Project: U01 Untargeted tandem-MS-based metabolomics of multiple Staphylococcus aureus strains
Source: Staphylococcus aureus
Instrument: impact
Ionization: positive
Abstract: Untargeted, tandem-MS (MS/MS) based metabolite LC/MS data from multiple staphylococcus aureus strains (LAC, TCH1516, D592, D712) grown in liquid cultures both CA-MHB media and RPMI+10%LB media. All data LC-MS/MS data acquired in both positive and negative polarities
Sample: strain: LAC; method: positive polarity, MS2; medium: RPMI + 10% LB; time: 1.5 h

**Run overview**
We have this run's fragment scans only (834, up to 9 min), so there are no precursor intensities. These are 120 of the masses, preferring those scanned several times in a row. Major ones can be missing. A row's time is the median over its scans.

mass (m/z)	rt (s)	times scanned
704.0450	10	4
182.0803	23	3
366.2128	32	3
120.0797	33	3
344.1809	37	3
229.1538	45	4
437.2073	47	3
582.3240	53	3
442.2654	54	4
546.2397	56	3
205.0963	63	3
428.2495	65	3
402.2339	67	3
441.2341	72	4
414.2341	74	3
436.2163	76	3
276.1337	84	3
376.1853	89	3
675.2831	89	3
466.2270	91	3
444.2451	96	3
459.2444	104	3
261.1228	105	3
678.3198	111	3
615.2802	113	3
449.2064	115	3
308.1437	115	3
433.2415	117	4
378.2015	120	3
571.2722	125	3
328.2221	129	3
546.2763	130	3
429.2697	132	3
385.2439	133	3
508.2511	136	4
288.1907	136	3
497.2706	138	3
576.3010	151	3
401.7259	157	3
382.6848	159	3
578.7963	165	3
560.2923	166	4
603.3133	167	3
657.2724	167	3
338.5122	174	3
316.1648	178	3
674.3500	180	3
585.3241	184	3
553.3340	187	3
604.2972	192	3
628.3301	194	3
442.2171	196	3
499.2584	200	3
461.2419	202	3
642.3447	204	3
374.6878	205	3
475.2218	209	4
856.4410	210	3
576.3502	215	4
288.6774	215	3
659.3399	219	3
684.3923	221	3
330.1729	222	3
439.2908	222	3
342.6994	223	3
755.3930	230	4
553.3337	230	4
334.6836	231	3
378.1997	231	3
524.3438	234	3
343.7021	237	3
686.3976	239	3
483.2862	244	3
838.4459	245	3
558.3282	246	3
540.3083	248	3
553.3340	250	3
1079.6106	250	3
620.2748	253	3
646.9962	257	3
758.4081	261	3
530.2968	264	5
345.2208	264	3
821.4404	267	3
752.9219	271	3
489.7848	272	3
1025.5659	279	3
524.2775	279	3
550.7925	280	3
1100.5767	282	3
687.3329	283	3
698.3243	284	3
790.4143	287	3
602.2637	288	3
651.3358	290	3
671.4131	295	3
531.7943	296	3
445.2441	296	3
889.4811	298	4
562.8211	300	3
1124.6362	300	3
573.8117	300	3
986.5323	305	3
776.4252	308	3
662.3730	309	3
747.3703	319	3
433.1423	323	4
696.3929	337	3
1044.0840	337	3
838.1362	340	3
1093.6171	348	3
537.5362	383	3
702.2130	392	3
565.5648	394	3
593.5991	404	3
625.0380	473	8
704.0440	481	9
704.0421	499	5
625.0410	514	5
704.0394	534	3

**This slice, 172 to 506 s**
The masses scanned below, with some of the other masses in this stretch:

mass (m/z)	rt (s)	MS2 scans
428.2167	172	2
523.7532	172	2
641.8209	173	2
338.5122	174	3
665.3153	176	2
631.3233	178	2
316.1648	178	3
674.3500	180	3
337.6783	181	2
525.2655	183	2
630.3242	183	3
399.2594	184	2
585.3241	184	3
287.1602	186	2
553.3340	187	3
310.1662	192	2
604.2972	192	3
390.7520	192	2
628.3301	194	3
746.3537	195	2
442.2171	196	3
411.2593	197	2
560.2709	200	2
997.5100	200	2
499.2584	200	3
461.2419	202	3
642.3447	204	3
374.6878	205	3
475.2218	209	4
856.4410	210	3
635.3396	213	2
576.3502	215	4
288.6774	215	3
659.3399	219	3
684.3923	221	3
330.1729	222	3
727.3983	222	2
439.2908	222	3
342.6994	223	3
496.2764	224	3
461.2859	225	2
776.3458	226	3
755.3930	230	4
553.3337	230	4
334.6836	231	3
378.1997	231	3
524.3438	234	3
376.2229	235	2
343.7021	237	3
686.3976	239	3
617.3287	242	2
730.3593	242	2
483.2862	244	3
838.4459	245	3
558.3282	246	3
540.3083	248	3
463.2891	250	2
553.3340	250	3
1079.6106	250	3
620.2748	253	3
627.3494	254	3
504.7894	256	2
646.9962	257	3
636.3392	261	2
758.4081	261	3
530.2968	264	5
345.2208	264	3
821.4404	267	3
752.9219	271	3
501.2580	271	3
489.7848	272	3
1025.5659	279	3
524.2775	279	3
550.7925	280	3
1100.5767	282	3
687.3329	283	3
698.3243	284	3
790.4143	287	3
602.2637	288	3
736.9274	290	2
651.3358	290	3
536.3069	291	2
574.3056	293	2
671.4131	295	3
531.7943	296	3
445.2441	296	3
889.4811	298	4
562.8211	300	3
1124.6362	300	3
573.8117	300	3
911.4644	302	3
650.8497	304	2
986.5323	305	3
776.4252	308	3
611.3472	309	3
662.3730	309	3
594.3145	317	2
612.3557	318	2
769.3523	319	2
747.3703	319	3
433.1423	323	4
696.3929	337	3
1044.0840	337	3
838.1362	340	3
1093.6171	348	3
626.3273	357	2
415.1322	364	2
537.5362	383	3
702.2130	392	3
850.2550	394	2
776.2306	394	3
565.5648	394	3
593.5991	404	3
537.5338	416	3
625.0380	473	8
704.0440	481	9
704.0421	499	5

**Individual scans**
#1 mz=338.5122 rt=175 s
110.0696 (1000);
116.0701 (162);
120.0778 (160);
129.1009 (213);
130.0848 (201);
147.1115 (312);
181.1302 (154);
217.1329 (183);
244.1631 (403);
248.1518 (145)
By mass alone: 116.0701 C5H10NO2+.

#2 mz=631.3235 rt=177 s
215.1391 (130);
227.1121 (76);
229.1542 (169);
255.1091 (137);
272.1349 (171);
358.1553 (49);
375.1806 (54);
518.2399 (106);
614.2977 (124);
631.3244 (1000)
Formula candidates: C39H43N4O4+, score 0.09; C30H51N2O10S+, score 0.09.

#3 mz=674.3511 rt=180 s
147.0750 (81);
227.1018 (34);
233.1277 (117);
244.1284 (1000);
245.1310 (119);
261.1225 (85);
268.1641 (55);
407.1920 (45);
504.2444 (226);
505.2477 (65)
Tentatively CC(N)C(=O)NC(C(=O)N1CCCC1C(=O)NC(Cc1ccc(O)cc1)C(=O)N1CCCC1C(=O)NC(CCC(N)=O)C(=O)O)C(C)C or a related isomer (C32H47N7O9, [M+H]+). (p = 0.51).
Peaks: 268.1641 C13H22N3O3+; 233.1277 C13H17N2O2+; 147.0750 C5H11N2O3+

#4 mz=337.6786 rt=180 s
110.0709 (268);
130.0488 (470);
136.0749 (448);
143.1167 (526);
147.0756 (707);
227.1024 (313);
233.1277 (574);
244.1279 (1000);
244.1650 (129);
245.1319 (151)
By mass alone: 130.0488 C5H8NO3+.

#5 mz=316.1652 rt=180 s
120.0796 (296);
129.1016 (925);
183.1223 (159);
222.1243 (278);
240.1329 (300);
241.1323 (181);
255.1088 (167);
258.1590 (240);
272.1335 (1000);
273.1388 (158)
Neutral losses: C2H5NO2 to 241.1323. By mass alone: 120.0796 C8H10N+. Commonly read as 120.0796 (phenylalanine immonium), though other structures fit.

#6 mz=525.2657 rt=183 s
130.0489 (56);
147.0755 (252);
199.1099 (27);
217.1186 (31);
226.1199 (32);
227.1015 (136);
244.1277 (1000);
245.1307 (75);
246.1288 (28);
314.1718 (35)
Tentative composition C23H37N6O8+. (p = 0.53).
Peaks: 244.1277 C10H18N3O4+; 147.0755 C5H11N2O3+; 130.0489 C5H8NO3+

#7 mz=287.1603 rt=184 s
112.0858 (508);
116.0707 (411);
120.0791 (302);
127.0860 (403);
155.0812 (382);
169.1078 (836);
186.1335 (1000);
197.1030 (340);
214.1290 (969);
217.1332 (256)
By mass alone: 116.0707 C5H10NO2+. Formula candidates: C13H23N2O5+, score 0.26.

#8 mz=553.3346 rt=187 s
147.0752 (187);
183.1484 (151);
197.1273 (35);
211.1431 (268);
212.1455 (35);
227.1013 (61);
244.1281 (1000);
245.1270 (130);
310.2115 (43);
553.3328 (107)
Tentatively CC(C)CC(N)C(=O)N1CCCC1C(=O)NC(C(=O)N1CCCC1C(=O)NC(CCC(N)=O)C(=O)O)C(C)C or a related isomer (C26H44N6O7, [M+H]+). (p = 0.54).
Peaks: 553.3328 precursor; 245.1270 C14H17N2O2+; 211.1431 C11H19N2O2+; 183.1484 C10H19N2O+; 147.0752 C5H11N2O3+

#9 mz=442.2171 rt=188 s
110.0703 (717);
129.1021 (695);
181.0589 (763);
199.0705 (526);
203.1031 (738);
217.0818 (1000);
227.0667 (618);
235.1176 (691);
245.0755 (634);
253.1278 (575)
By mass alone: 129.1021 C6H13N2O+.

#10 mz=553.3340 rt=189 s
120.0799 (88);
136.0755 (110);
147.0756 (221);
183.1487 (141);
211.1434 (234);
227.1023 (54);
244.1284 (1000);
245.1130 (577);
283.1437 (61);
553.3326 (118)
Tentatively CC(C)CC(N)C(=O)N1CCCC1C(=O)NC(C(=O)N1CCCC1C(=O)NC(CCC(N)=O)C(=O)O)C(C)C or a related isomer (C26H44N6O7, [M+H]+). (p = 0.58).
Peaks: 553.3326 precursor; 211.1434 C11H19N2O2+; 183.1487 C10H19N2O+; 147.0756 C5H11N2O3+; 136.0755 C8H10NO+; 120.0799 C8H10N+

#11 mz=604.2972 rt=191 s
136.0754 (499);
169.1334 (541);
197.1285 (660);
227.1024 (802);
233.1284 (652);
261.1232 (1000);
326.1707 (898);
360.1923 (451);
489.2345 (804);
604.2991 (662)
By mass alone: 136.0754 C8H10NO+. Commonly read as 136.0754 (tyrosine immonium), though other structures fit.

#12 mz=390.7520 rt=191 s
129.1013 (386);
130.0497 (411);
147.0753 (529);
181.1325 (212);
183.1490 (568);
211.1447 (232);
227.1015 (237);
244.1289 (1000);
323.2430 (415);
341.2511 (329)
Unassigned.

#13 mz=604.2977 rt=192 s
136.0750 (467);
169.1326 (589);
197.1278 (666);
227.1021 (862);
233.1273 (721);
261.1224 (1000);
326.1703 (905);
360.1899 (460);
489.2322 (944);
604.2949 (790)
[M+H]+ of C29H41N5O9; probably beta-casochemotide-1, CC(C)C(NC(=O)C1CCCN1C(=O)C(N)Cc1ccc(O)cc1)C(=O)NC(CCC(=O)O)C(=O)N1CCCC1C(=O)O or a near isomer. (p = 0.74). Class: Polypeptides.
Peaks: 604.2949 precursor; 261.1224 C14H17N2O3+; 233.1273 C13H17N2O2+; 227.1021 C10H15N2O4+; 197.1278 C10H17N2O2+; 169.1326 C9H17N2O+; 136.0750 C8H10NO+

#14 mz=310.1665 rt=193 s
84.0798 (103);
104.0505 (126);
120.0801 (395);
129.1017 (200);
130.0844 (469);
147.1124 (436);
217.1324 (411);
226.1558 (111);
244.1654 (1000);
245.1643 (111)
By mass alone: 120.0801 C8H10N+, 84.0798 C5H10N+. Commonly read as 120.0801 (phenylalanine immonium), though other structures fit.

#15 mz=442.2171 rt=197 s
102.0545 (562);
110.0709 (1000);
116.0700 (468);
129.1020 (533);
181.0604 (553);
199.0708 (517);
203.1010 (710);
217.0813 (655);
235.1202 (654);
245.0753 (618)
By mass alone: 129.1020 C6H13N2O+, 116.0700 C5H10NO2+, 102.0545 C4H8NO2+. Formula candidates: C20H32N3O8+, score 0.08.

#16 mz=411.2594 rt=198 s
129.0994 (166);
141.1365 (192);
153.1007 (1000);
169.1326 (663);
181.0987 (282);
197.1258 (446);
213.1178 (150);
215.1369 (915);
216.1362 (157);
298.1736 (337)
Tentative composition C20H35N4O5+. (p = 0.77).
Peaks: 298.1736 C14H24N3O4+; 216.1362 C14H18NO+; 215.1369 C10H19N2O3+; 213.1178 C5H17N4O5+; 197.1258 C10H17N2O2+; 181.0987 C14H13+; 169.1326 C9H17N2O+; 153.1007 C8H13N2O+; 141.1365 C8H17N2+

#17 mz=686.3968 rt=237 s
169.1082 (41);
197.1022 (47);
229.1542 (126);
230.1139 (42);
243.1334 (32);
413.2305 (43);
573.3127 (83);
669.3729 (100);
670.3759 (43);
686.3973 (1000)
Tentatively CCC(C)C(NC(=O)C1CCCN1C(=O)C(Cc1ccccc1)NC(=O)C1CCCN1C(=O)CNC(=O)C(N)CCCNC(=N)N)C(=O)O or a related isomer (C33H51N9O7, [M+H]+). (p = 0.64). Class: Polypeptides.
Peaks: 686.3973 precursor; 229.1542 C11H21N2O3+; 197.1022 C8H13N4O2+

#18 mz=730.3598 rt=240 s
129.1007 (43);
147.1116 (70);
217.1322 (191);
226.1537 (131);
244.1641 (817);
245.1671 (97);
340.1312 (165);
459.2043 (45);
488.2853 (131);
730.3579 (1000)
Appears at about the same time as scan 17, and the two masses fit one molecule, C33H51N9O7, as [M+H]+ there and [M+2Na-H]+ here. Going by this scan only: Likely formula C35H51N7O8S ([M+H]+, ion C35H52N7O8S+). (p = 0.96).
Ranked candidates for C35H51N7O8S [M+H]+: CSCCC(NC(=O)C1CCC(=O)N1)C(=O)N1CCCC1C(=O)NC(Cc1ccccc1)C(=O)N1CCCC1C(=O)NC(CCCCN)C(=O)O (in silico) 0.23; not listed 0.77
Peaks: 730.3579 precursor; 244.1641 C11H22N3O3+; 226.1537 C11H20N3O2+; 217.1322 C13H17N2O+; 147.1116 C6H15N2O2+; 129.1007 C6H13N2O+

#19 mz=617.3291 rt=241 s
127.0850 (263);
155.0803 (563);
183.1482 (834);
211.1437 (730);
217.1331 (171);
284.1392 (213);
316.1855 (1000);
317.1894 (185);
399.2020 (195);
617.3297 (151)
Likely formula C30H44N6O8 ([M+H]+, ion C30H45N6O8+). (p = 0.96). Class: Polypeptides.
Ranked candidates for C30H44N6O8 [M+H]+: CC(C)CC(NC(=O)C1CCCN1C(=O)C(Cc1ccccc1)NC(=O)C1CCCN1C(=O)CN)C(=O)NC(CO)C(=O)O (in silico) 0.08; CCC(C)C(NC(=O)C1CCCN1C(=O)C(Cc1ccccc1)NC(=O)C1CCCN1C(=O)CN)C(=O)NC(CO)C(=O)O (in silico) 0.08; not listed 0.84
Peaks: 617.3297 precursor; 399.2020 C21H27N4O4+; 284.1392 C21H18N+; 217.1331 C13H17N2O+; 211.1437 C11H19N2O2+; 183.1482 C10H19N2O+; 155.0803 C7H11N2O2+; 127.0850 C6H11N2O+

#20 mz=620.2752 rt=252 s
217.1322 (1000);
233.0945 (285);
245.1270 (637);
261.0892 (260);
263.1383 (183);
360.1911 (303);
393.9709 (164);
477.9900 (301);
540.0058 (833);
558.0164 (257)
Likely formula C29H41N5O8S ([M+H]+, ion C29H42N5O8S+). (p = 0.98). Class: Polypeptides.
Ranked candidates for C29H41N5O8S [M+H]+: CSCCC(NC(=O)C(N)CCC(=O)O)C(=O)N1CCCC1C(=O)NC(Cc1ccccc1)C(=O)N1CCCC1C(=O)O (in silico) 0.23; not listed 0.77
Peaks: 245.1270 C14H17N2O2+; 217.1322 C13H17N2O+

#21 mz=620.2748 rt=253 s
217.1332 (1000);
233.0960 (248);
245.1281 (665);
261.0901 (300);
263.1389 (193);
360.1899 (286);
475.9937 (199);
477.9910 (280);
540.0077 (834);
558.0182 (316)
Likely formula C29H41N5O8S ([M+H]+, ion C29H42N5O8S+). (p = 0.98). Class: Polypeptides.
Ranked candidates for C29H41N5O8S [M+H]+: CSCCC(NC(=O)C(N)CCC(=O)O)C(=O)N1CCCC1C(=O)NC(Cc1ccccc1)C(=O)N1CCCC1C(=O)O (in silico) 0.23; not listed 0.77
Peaks: 233.0960 C14H17OS+

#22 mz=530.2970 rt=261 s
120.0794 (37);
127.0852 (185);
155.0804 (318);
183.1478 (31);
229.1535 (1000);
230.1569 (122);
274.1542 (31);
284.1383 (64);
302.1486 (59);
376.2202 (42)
Likely formula C27H39N5O6 ([M+H]+, ion C27H40N5O6+). (p = 0.98). Class: Polypeptides.
Ranked candidates for C27H39N5O6 [M+H]+: CCC(C)C(NC(=O)C1CCCN1C(=O)C(Cc1ccccc1)NC(=O)C1CCCN1C(=O)CN)C(=O)O 0.49; CC(C)CC(NC(=O)C1CCCN1C(=O)C(Cc1ccccc1)NC(=O)C1CCCN1C(=O)CN)C(=O)O 0.21; not listed 0.30
Peaks: 302.1486 C16H20N3O3+; 229.1535 C11H21N2O3+; 155.0804 C7H11N2O2+; 127.0852 C6H11N2O+

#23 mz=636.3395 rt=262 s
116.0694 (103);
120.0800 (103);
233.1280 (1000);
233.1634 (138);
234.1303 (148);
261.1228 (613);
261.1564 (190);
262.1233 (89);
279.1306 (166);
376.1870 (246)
Likely formula C34H45N5O7 ([M+H]+, ion C34H46N5O7+). (p = 1.00).
Ranked candidates for C34H45N5O7 [M+H]+: CCC(C)C(NC(=O)C(N)Cc1ccccc1)C(=O)N1CCCC1C(=O)NC(Cc1ccc(O)cc1)C(=O)N1CCCC1C(=O)O (in silico) 0.07; CC(C)CC(NC(=O)C(N)Cc1ccccc1)C(=O)N1CCCC1C(=O)NC(Cc1ccc(O)cc1)C(=O)N1CCCC1C(=O)O (in silico) 0.05; not listed 0.88
Peaks: 376.1870 C24H26NO3+; 279.1306 C14H19N2O4+; 261.1564 C15H21N2O2+; 233.1634 C14H21N2O+; 233.1280 C13H17N2O2+; 120.0800 C8H10N+; 116.0694 C5H10NO2+

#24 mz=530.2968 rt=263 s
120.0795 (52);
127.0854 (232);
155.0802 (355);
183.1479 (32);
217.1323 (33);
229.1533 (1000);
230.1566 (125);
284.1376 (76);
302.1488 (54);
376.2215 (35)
Likely formula C27H39N5O6 ([M+H]+, ion C27H40N5O6+). (p = 0.99). Class: Polypeptides.
Ranked candidates for C27H39N5O6 [M+H]+: CCC(C)C(NC(=O)C1CCCN1C(=O)C(Cc1ccccc1)NC(=O)C1CCCN1C(=O)CN)C(=O)O 0.49; CC(C)CC(NC(=O)C1CCCN1C(=O)C(Cc1ccccc1)NC(=O)C1CCCN1C(=O)CN)C(=O)O 0.21; not listed 0.30
Peaks: 302.1488 C16H20N3O3+; 284.1376 C16H18N3O2+; 229.1533 C11H21N2O3+; 155.0802 C7H11N2O2+; 127.0854 C6H11N2O+; 120.0795 C8H10N+

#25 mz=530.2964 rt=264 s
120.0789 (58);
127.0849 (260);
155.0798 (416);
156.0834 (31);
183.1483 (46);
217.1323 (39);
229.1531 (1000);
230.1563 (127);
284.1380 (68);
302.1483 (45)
Likely formula C27H39N5O6 ([M+H]+, ion C27H40N5O6+). (p = 0.99). Class: Polypeptides.
Ranked candidates for C27H39N5O6 [M+H]+: CCC(C)C(NC(=O)C1CCCN1C(=O)C(Cc1ccccc1)NC(=O)C1CCCN1C(=O)CN)C(=O)O 0.49; CC(C)CC(NC(=O)C1CCCN1C(=O)C(Cc1ccccc1)NC(=O)C1CCCN1C(=O)CN)C(=O)O 0.21; not listed 0.30
Peaks: 302.1483 C16H20N3O3+; 229.1531 C11H21N2O3+; 183.1483 C10H19N2O+; 155.0798 C7H11N2O2+; 127.0849 C6H11N2O+; 120.0789 C8H10N+

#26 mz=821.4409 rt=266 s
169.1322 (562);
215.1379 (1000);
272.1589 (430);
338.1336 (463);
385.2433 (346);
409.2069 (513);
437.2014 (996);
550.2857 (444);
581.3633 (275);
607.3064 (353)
Likely formula C38H60N8O12 ([M+H]+, ion C38H61N8O12+). (p = 0.93). Class: Polypeptides.
Ranked candidates for C38H60N8O12 [M+H]+: CC(C)CC(NC(=O)C(NC(=O)C1CCCN1C(=O)C(CCC(=O)O)NC(=O)C1CCC(=O)N1)C(C)C)C(=O)NCC(=O)N1CCCC1C(=O)NC(C(=O)O)C(C)C (in silico) 0.20; not listed 0.80
Peaks: 215.1379 C10H19N2O3+; 169.1322 C9H17N2O+

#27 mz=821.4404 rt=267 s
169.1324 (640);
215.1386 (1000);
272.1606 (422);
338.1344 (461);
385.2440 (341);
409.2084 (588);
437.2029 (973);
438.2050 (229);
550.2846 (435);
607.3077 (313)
Likely formula C38H60N8O12 ([M+H]+, ion C38H61N8O12+). (p = 0.93). Class: Polypeptides.
Ranked candidates for C38H60N8O12 [M+H]+: CC(C)CC(NC(=O)C(NC(=O)C1CCCN1C(=O)C(CCC(=O)O)NC(=O)C1CCC(=O)N1)C(C)C)C(=O)NCC(=O)N1CCCC1C(=O)NC(C(=O)O)C(C)C (in silico) 0.20; not listed 0.80
Peaks: 215.1386 C10H19N2O3+; 169.1324 C9H17N2O+

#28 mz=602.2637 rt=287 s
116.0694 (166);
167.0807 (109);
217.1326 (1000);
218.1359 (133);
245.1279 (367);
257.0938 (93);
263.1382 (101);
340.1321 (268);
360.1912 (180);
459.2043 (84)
Likely formula C29H39N5O7S ([M+H]+, ion C29H40N5O7S+). (p = 0.98).
Ranked candidates for C29H39N5O7S [M+H]+: CSCCC(NC(=O)C1CCC(=O)N1)C(=O)N1CCCC1C(=O)NC(Cc1ccccc1)C(=O)N1CCCC1C(=O)O (in silico) 0.22; not listed 0.78
Peaks: 217.1326 C13H17N2O+; 167.0807 C8H11N2O2+; 116.0694 C5H10NO2+

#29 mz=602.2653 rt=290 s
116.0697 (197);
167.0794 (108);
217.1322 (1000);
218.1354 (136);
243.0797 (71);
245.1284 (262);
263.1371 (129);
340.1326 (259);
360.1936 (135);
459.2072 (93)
Likely formula C29H39N5O7S ([M+H]+, ion C29H40N5O7S+). (p = 0.97).
Ranked candidates for C29H39N5O7S [M+H]+: CSCCC(NC(=O)C1CCC(=O)N1)C(=O)N1CCCC1C(=O)NC(Cc1ccccc1)C(=O)N1CCCC1C(=O)O (in silico) 0.22; not listed 0.78
Peaks: 340.1326 C20H22NO2S+; 263.1371 C14H19N2O3+; 217.1322 C13H17N2O+; 167.0794 C8H11N2O2+; 116.0697 C5H10NO2+

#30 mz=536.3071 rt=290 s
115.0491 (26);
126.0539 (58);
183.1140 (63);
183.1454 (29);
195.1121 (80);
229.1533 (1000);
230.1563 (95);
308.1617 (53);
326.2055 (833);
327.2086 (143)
Likely formula C26H41N5O7 ([M+H]+, ion C26H42N5O7+). (p = 0.99). Class: Polypeptides.
Ranked candidates for C26H41N5O7 [M+H]+: CCC(C)C(NC(=O)C1CCCN1C(=O)C1CCCN1C(=O)C(NC(=O)C1CCC(=O)N1)C(C)C)C(=O)O (in silico) 0.10; CC(C)CC(NC(=O)C1CCCN1C(=O)C1CCCN1C(=O)C(NC(=O)C1CCC(=O)N1)C(C)C)C(=O)O (in silico) 0.06; not listed 0.84
Peaks: 229.1533 C11H21N2O3+; 195.1121 C10H15N2O2+; 183.1140 C14H15+; 126.0539 C6H8NO2+

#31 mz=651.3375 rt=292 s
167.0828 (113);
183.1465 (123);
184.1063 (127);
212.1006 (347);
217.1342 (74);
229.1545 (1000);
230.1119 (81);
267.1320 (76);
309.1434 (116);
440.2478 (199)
Likely formula C30H46N6O10 ([M+H]+, ion C30H47N6O10+). This scan alone may not settle the call. (p = 0.72).
Peaks: 230.1119 C9H16N3O4+; 212.1006 C9H14N3O3+; 184.1063 C8H14N3O2+; 183.1465 C10H19N2O+; 167.0828 C13H11+

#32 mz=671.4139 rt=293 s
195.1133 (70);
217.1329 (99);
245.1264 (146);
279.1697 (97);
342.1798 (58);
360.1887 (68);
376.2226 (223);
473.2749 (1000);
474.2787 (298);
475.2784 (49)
Tentatively CC(C)CC(NC(=O)C(Cc1ccccc1)NC(=O)C1CCCN1C(=O)C1CCCN1C(=O)C(NC(=O)C(N)C(C)C)C(C)C)C(=O)O or a related isomer (C35H54N6O7, [M+H]+). (p = 0.58). Class: Polypeptides.
Peaks: 473.2749 C25H37N4O5+; 360.1887 C19H26N3O4+; 245.1264 C14H17N2O2+; 217.1329 C13H17N2O+; 195.1133 C15H15+

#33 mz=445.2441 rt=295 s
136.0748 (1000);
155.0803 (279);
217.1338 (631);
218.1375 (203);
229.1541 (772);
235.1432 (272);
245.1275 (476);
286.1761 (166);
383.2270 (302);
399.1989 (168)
Neutral losses: C2H6O to 399.1989.

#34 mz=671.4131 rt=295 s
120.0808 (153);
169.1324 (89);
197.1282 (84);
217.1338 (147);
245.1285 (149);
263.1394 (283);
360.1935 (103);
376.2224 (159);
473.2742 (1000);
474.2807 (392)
Tentatively CC(C)CC(NC(=O)C(Cc1ccccc1)NC(=O)C1CCCN1C(=O)C1CCCN1C(=O)C(NC(=O)C(N)C(C)C)C(C)C)C(=O)O or a related isomer (C35H54N6O7, [M+H]+). (p = 0.56). Class: Polypeptides.
Peaks: 474.2807 C27H40NO6+; 473.2742 C25H37N4O5+; 360.1935 C24H26NO2+; 263.1394 C19H19O+; 245.1285 C19H17+; 197.1282 C10H17N2O2+; 169.1324 C9H17N2O+; 120.0808 C8H10N+

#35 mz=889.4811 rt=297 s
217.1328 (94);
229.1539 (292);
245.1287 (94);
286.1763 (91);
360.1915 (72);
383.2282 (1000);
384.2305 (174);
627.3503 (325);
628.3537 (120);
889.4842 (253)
Tentatively CCC(C)C(NC(=O)C1CCCN1C(=O)CNC(=O)C1CCCN1C(=O)C(Cc1ccccc1)NC(=O)C1CCCN1C(=O)C(Cc1ccc(O)cc1)NC(=O)C(N)C(C)C)C(=O)O or a related isomer (C46H64N8O10, [M+H]+). (p = 0.51). Class: Carboxylic acids and derivatives.
Ranked candidates for C46H64N8O10 [M+H]+: CCC(C)C(NC(=O)C1CCCN1C(=O)CNC(=O)C1CCCN1C(=O)C(Cc1ccccc1)NC(=O)C1CCCN1C(=O)C(Cc1ccc(O)cc1)NC(=O)C(N)C(C)C)C(=O)O 0.38; not listed 0.62
Peaks: 229.1539 C11H21N2O3+; 217.1328 C13H17N2O+

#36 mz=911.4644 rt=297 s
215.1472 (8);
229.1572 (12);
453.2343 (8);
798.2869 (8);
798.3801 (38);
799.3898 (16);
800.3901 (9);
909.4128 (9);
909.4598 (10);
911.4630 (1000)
Comes out with scan 35, and the two masses fit one molecule, C46H64N8O10, as [M+H]+ there and [M+Na]+ here. Tentatively CCC(C)C(NC(=O)C1CCCN1C(=O)CNC(=O)C1CCCN1C(=O)C(Cc1ccccc1)NC(=O)C1CCCN1C(=O)C(Cc1ccc(O)cc1)NC(=O)C(N)C(C)C)C(=O)O or a related isomer (C46H64N8O10, [M+Na]+). (p = 0.50). Class: Carboxylic acids and derivatives. Another ion of the same compound would help confirm this.
Peaks: 911.4630 precursor; 229.1572 C16H21O+

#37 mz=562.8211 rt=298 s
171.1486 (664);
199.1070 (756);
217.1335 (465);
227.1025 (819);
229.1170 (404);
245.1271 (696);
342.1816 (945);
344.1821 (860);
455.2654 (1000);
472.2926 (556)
By mass alone: 171.1486 C9H19N2O+.

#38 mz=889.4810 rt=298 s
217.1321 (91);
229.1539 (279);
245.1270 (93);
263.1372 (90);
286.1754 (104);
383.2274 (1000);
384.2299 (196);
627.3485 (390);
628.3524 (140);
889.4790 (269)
Tentatively CCC(C)C(NC(=O)C1CCCN1C(=O)CNC(=O)C1CCCN1C(=O)C(Cc1ccccc1)NC(=O)C1CCCN1C(=O)C(Cc1ccc(O)cc1)NC(=O)C(N)C(C)C)C(=O)O or a related isomer (C46H64N8O10, [M+H]+). (p = 0.51). Class: Carboxylic acids and derivatives.
Ranked candidates for C46H64N8O10 [M+H]+: CCC(C)C(NC(=O)C1CCCN1C(=O)CNC(=O)C1CCCN1C(=O)C(Cc1ccccc1)NC(=O)C1CCCN1C(=O)C(Cc1ccc(O)cc1)NC(=O)C(N)C(C)C)C(=O)O 0.38; not listed 0.62
Peaks: 889.4790 precursor; 263.1372 C14H19N2O3+; 245.1270 C14H17N2O2+; 229.1539 C11H21N2O3+; 217.1321 C13H17N2O+

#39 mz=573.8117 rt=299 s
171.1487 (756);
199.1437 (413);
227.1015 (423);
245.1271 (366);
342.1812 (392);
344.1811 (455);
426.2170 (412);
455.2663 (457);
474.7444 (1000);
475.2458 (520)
By mass alone: 171.1487 C9H19N2O+.

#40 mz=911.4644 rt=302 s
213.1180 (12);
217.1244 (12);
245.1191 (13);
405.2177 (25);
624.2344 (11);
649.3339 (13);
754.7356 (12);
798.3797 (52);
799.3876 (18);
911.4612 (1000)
Comes out with scan 35, and together they fit one molecule, C46H64N8O10, as [M+H]+ there and [M+Na]+ here. The ion is then C46H64N8NaO10+.
Peaks: 911.4612 precursor; 217.1244 C6H18N4NaO3+

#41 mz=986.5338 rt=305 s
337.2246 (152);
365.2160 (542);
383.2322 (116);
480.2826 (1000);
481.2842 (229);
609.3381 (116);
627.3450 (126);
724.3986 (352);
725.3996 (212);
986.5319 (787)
Tentatively CCC(C)C(NC(=O)C1CCCN1C(=O)CNC(=O)C1CCCN1C(=O)C(Cc1ccccc1)NC(=O)C1CCCN1C(=O)C(Cc1ccc(O)cc1)NC(=O)C(N)C(C)C)C(=O)N1CCCC1C(=O)O or a related isomer (C51H71N9O11, [M+H]+). (p = 0.51) Class: Carboxylic acids and derivatives.

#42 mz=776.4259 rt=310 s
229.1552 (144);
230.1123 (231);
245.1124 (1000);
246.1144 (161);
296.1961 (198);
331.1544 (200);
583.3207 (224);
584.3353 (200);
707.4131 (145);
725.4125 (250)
Unassigned.

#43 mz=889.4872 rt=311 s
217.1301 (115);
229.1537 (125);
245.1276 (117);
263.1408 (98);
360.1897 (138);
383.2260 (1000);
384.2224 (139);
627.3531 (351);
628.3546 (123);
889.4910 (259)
Likely formula C46H64N8O10 ([M+H]+, ion C46H65N8O10+). (p = 0.84). Class: Carboxylic acids and derivatives. This scan alone may not settle the call.
Ranked candidates for C46H64N8O10 [M+H]+: CCC(C)C(NC(=O)C1CCCN1C(=O)CNC(=O)C1CCCN1C(=O)C(Cc1ccccc1)NC(=O)C1CCCN1C(=O)C(Cc1ccc(O)cc1)NC(=O)C(N)C(C)C)C(=O)O 0.31; not listed 0.69
Peaks: 263.1408 C19H19O+; 229.1537 C11H21N2O3+

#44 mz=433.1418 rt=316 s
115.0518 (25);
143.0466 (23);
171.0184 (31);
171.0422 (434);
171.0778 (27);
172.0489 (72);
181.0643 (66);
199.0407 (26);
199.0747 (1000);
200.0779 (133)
[M+H]+ of C21H24N2O6S; best candidate, uncertain: CCOc1ccc2ccccc2c1C(=O)NC(C(=O)O)C1NC(C(=O)O)C(C)(C)S1. (p = 0.70).
Ranked candidates for C21H24N2O6S [M+H]+: CCOc1ccc2ccccc2c1C(=O)NC(C(=O)O)C1NC(C(=O)O)C(C)(C)S1 0.70; not listed 0.30
Peaks: 199.0747 C13H11O2+; 181.0643 C13H9O+

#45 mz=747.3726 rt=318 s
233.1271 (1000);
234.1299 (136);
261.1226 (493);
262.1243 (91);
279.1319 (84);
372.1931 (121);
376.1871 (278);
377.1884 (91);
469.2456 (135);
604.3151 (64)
Likely formula C39H50N6O9 ([M+H]+, ion C39H51N6O9+). (p = 0.96). Class: Polypeptides.
Peaks: 469.2456 C30H33N2O3+; 376.1871 C24H26NO3+; 233.1271 C13H17N2O2+

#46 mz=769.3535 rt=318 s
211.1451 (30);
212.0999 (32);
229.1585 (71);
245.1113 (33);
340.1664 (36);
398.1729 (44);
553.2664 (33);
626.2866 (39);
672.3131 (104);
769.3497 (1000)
Appears at about the same time as scan 45, and the two masses fit one molecule, C39H50N6O9, as [M+H]+ there and [M+Na]+ here. So this ion is probably C39H50N6NaO9+.

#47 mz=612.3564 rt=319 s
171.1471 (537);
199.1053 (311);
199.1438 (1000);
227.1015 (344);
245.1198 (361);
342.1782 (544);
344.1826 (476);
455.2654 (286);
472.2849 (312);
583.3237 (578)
Unknown.

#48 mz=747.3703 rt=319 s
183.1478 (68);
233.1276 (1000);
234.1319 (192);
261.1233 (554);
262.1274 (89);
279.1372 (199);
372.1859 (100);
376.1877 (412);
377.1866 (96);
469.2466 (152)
Likely formula C39H50N6O9 ([M+H]+, ion C39H51N6O9+). (p = 0.94). Class: Polypeptides.
Peaks: 376.1877 C24H26NO3+; 233.1276 C13H17N2O2+; 183.1478 C10H19N2O+

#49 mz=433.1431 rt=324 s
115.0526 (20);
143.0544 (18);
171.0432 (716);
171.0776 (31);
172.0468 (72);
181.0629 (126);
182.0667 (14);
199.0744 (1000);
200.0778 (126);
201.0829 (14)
[M+H]+ of C21H24N2O6S, probably CCOc1ccc2ccccc2c1C(=O)NC(C(=O)O)C1NC(C(=O)O)C(C)(C)S1. (p = 0.70).
Ranked candidates for C21H24N2O6S [M+H]+: CCOc1ccc2ccccc2c1C(=O)NC(C(=O)O)C1NC(C(=O)O)C(C)(C)S1 0.70; not listed 0.30

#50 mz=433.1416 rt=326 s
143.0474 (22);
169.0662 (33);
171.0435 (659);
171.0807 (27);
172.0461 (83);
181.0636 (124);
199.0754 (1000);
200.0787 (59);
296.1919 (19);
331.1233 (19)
[M+H]+ of C21H24N2O6S; best candidate, uncertain: CCOc1ccc2ccccc2c1C(=O)NC(C(=O)O)C1NC(C(=O)O)C(C)(C)S1. (p = 0.69).
Ranked candidates for C21H24N2O6S [M+H]+: CCOc1ccc2ccccc2c1C(=O)NC(C(=O)O)C1NC(C(=O)O)C(C)(C)S1 0.69; not listed 0.31
Peaks: 199.0754 C10H15O2S+; 171.0435 C11H7O2+

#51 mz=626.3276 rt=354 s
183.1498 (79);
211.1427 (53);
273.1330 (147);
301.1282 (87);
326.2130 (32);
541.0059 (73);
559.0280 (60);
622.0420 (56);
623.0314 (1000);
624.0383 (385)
Tentative composition C31H44N7O7+. This scan alone may not settle the call. Much of the strong signal is not assigned to this ion.

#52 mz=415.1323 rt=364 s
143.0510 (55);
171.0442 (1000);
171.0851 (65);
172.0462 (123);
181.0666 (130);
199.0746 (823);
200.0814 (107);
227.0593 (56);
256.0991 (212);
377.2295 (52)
[M+H]+ of nafcillin (C21H22N2O5S); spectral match. CCOc1ccc2ccccc2c1C(=O)NC1C(=O)N2C1SC(C)(C)C2C(=O)O. Class: Organic acids and derivatives > Carboxylic acids and derivatives.
Peaks: 256.0991 C12H18NO3S+; 199.0746 C13H11O2+ from *C(=O)c1c(OCC)ccc2ccccc12; 181.0666 C10H13OS+; 143.0510 C7H11OS+

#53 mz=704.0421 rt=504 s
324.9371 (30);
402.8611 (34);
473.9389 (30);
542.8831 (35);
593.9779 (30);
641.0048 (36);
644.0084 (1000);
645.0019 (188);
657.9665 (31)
Formula C19H21ClF3N3O20 ([M+H]+), rings plus double bonds: 9. No structure assigned.
Peaks: 645.0019 C17H17ClF3N2O19+ (loss of C2H5NO); 644.0084 C18H18ClF3NO19+ (loss of CH4N2O)

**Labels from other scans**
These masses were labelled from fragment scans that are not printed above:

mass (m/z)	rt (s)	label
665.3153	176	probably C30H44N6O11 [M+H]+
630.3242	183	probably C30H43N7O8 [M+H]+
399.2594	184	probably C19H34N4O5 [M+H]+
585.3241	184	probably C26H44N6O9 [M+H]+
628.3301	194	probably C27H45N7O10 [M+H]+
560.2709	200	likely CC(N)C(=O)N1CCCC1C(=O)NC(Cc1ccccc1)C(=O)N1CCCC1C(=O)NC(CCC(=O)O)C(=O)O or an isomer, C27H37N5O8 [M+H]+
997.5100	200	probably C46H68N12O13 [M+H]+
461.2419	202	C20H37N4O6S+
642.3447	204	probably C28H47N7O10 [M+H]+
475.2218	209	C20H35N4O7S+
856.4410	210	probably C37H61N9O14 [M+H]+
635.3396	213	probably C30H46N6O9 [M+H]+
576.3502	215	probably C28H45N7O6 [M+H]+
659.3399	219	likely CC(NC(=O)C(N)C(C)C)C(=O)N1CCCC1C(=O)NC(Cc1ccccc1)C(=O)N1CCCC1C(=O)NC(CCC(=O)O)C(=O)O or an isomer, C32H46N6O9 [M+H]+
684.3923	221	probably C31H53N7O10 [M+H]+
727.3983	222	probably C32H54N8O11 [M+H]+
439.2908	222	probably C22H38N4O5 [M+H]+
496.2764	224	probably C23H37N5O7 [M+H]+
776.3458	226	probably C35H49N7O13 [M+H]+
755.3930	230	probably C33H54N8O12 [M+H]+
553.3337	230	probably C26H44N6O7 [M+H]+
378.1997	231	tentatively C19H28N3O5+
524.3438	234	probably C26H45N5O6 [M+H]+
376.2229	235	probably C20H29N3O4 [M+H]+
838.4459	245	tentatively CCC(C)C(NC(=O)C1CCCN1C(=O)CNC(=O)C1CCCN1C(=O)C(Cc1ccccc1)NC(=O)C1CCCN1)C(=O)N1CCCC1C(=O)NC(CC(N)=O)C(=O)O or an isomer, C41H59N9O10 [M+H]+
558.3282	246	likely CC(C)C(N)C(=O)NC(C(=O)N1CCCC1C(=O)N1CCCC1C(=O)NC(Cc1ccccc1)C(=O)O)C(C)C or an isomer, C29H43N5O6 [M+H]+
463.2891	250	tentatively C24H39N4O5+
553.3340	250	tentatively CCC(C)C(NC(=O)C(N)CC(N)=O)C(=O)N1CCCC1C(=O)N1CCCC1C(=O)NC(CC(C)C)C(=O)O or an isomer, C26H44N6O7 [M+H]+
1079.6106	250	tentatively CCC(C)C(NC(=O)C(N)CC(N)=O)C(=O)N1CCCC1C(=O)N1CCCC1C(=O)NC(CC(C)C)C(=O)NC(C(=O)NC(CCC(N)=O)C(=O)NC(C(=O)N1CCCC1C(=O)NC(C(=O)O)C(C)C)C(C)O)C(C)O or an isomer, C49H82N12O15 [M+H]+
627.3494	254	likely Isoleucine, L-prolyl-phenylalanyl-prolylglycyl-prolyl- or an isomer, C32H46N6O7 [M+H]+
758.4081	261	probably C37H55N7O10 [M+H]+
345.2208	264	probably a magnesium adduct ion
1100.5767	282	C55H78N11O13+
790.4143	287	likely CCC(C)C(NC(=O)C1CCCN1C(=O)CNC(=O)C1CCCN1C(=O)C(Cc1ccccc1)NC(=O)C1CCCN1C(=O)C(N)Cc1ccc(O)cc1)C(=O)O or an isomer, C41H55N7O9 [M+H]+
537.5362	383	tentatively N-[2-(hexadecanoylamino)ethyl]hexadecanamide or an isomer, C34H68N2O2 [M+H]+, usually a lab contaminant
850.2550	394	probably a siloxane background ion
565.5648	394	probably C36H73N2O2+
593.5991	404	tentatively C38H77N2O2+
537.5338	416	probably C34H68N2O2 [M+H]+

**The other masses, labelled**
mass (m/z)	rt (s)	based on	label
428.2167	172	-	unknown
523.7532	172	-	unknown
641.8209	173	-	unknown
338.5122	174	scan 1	unknown
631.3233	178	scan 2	unknown
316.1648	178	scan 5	unknown
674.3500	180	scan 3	tentatively CC(N)C(=O)NC(C(=O)N1CCCC1C(=O)NC(Cc1ccc(O)cc1)C(=O)N1CCCC1C(=O)NC(CCC(N)=O)C(=O)O)C(C)C or an isomer, C32H47N7O9 [M+H]+
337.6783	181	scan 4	unknown
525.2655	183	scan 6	tentatively C23H37N6O8+
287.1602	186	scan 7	unknown
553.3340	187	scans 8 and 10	tentatively CC(C)CC(N)C(=O)N1CCCC1C(=O)NC(C(=O)N1CCCC1C(=O)NC(CCC(N)=O)C(=O)O)C(C)C or an isomer, C26H44N6O7 [M+H]+
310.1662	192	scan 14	unknown
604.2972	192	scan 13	likely beta-casochemotide-1 or an isomer, C29H41N5O9 [M+H]+
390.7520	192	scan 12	unknown
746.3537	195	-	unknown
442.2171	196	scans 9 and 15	unknown
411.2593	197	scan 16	tentatively C20H35N4O5+
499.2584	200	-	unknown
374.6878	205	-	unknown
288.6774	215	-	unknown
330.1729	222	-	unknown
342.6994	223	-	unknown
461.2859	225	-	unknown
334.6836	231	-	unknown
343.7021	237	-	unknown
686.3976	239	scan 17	tentatively CCC(C)C(NC(=O)C1CCCN1C(=O)C(Cc1ccccc1)NC(=O)C1CCCN1C(=O)CNC(=O)C(N)CCCNC(=N)N)C(=O)O or an isomer, C33H51N9O7 [M+H]+
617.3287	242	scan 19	probably C30H44N6O8 [M+H]+
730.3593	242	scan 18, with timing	probably C35H51N7O8S [M+H]+, though it may just be [M+2Na-H]+ of the molecule that gives 686.3976 (C33H51N9O7)
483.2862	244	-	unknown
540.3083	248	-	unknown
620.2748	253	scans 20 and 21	probably C29H41N5O8S [M+H]+
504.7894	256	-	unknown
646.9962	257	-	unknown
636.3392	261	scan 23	probably C34H45N5O7 [M+H]+
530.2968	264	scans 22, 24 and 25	probably C27H39N5O6 [M+H]+
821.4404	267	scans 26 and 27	probably C38H60N8O12 [M+H]+
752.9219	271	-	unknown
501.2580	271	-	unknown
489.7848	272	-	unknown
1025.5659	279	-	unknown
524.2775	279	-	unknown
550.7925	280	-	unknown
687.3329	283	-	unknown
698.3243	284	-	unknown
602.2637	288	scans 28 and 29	probably C29H39N5O7S [M+H]+
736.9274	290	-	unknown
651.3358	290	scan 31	probably C30H46N6O10 [M+H]+
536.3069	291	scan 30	probably C26H41N5O7 [M+H]+
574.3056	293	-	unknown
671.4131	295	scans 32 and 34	tentatively CC(C)CC(NC(=O)C(Cc1ccccc1)NC(=O)C1CCCN1C(=O)C1CCCN1C(=O)C(NC(=O)C(N)C(C)C)C(C)C)C(=O)O or an isomer, C35H54N6O7 [M+H]+
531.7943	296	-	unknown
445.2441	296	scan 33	unknown
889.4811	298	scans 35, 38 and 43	tentatively CCC(C)C(NC(=O)C1CCCN1C(=O)CNC(=O)C1CCCN1C(=O)C(Cc1ccccc1)NC(=O)C1CCCN1C(=O)C(Cc1ccc(O)cc1)NC(=O)C(N)C(C)C)C(=O)O or an isomer, C46H64N8O10 [M+H]+
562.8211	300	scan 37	unknown
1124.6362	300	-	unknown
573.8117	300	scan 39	unknown
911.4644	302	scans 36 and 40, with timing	probably [M+Na]+ of the molecule that gives 889.4811 (C46H64N8O10)
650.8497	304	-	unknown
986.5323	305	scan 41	tentatively CCC(C)C(NC(=O)C1CCCN1C(=O)CNC(=O)C1CCCN1C(=O)C(Cc1ccccc1)NC(=O)C1CCCN1C(=O)C(Cc1ccc(O)cc1)NC(=O)C(N)C(C)C)C(=O)N1CCCC1C(=O)O or an isomer, C51H71N9O11 [M+H]+
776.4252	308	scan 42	unknown
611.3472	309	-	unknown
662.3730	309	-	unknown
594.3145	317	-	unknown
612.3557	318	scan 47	unknown
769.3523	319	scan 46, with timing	probably [M+Na]+ of the molecule that gives 747.3703 (C39H50N6O9)
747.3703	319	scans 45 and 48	probably C39H50N6O9 [M+H]+
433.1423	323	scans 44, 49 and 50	likely CCOc1ccc2ccccc2c1C(=O)NC(C(=O)O)C1NC(C(=O)O)C(C)(C)S1, C21H24N2O6S [M+H]+
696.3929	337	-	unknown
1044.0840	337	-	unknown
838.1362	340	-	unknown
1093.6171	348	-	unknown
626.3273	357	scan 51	tentatively C31H44N7O7+ (the spectrum may be mixed)
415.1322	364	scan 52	putatively nafcillin, C21H22N2O5S [M+H]+
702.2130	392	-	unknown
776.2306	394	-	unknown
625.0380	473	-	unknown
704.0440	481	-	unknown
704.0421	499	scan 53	probably C19H21ClF3N3O20 [M+H]+

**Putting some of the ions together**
- At 298 s, 2 masses probably come from one molecule, tentatively CCC(C)C(NC(=O)C1CCCN1C(=O)CNC(=O)C1CCCN1C(=O)C(Cc1ccccc1)NC(=O)C1CCCN1C(=O)C(Cc1ccc(O)cc1)NC(=O)C(N)C(C)C)C(=O)O or an isomer (C46H64N8O10): 889.4811 [M+H]+ and 911.4644 [M+Na]+.
- At 319 s, 2 masses probably come from one molecule, C39H50N6O9: 747.3703 [M+H]+ and 769.3523 [M+Na]+.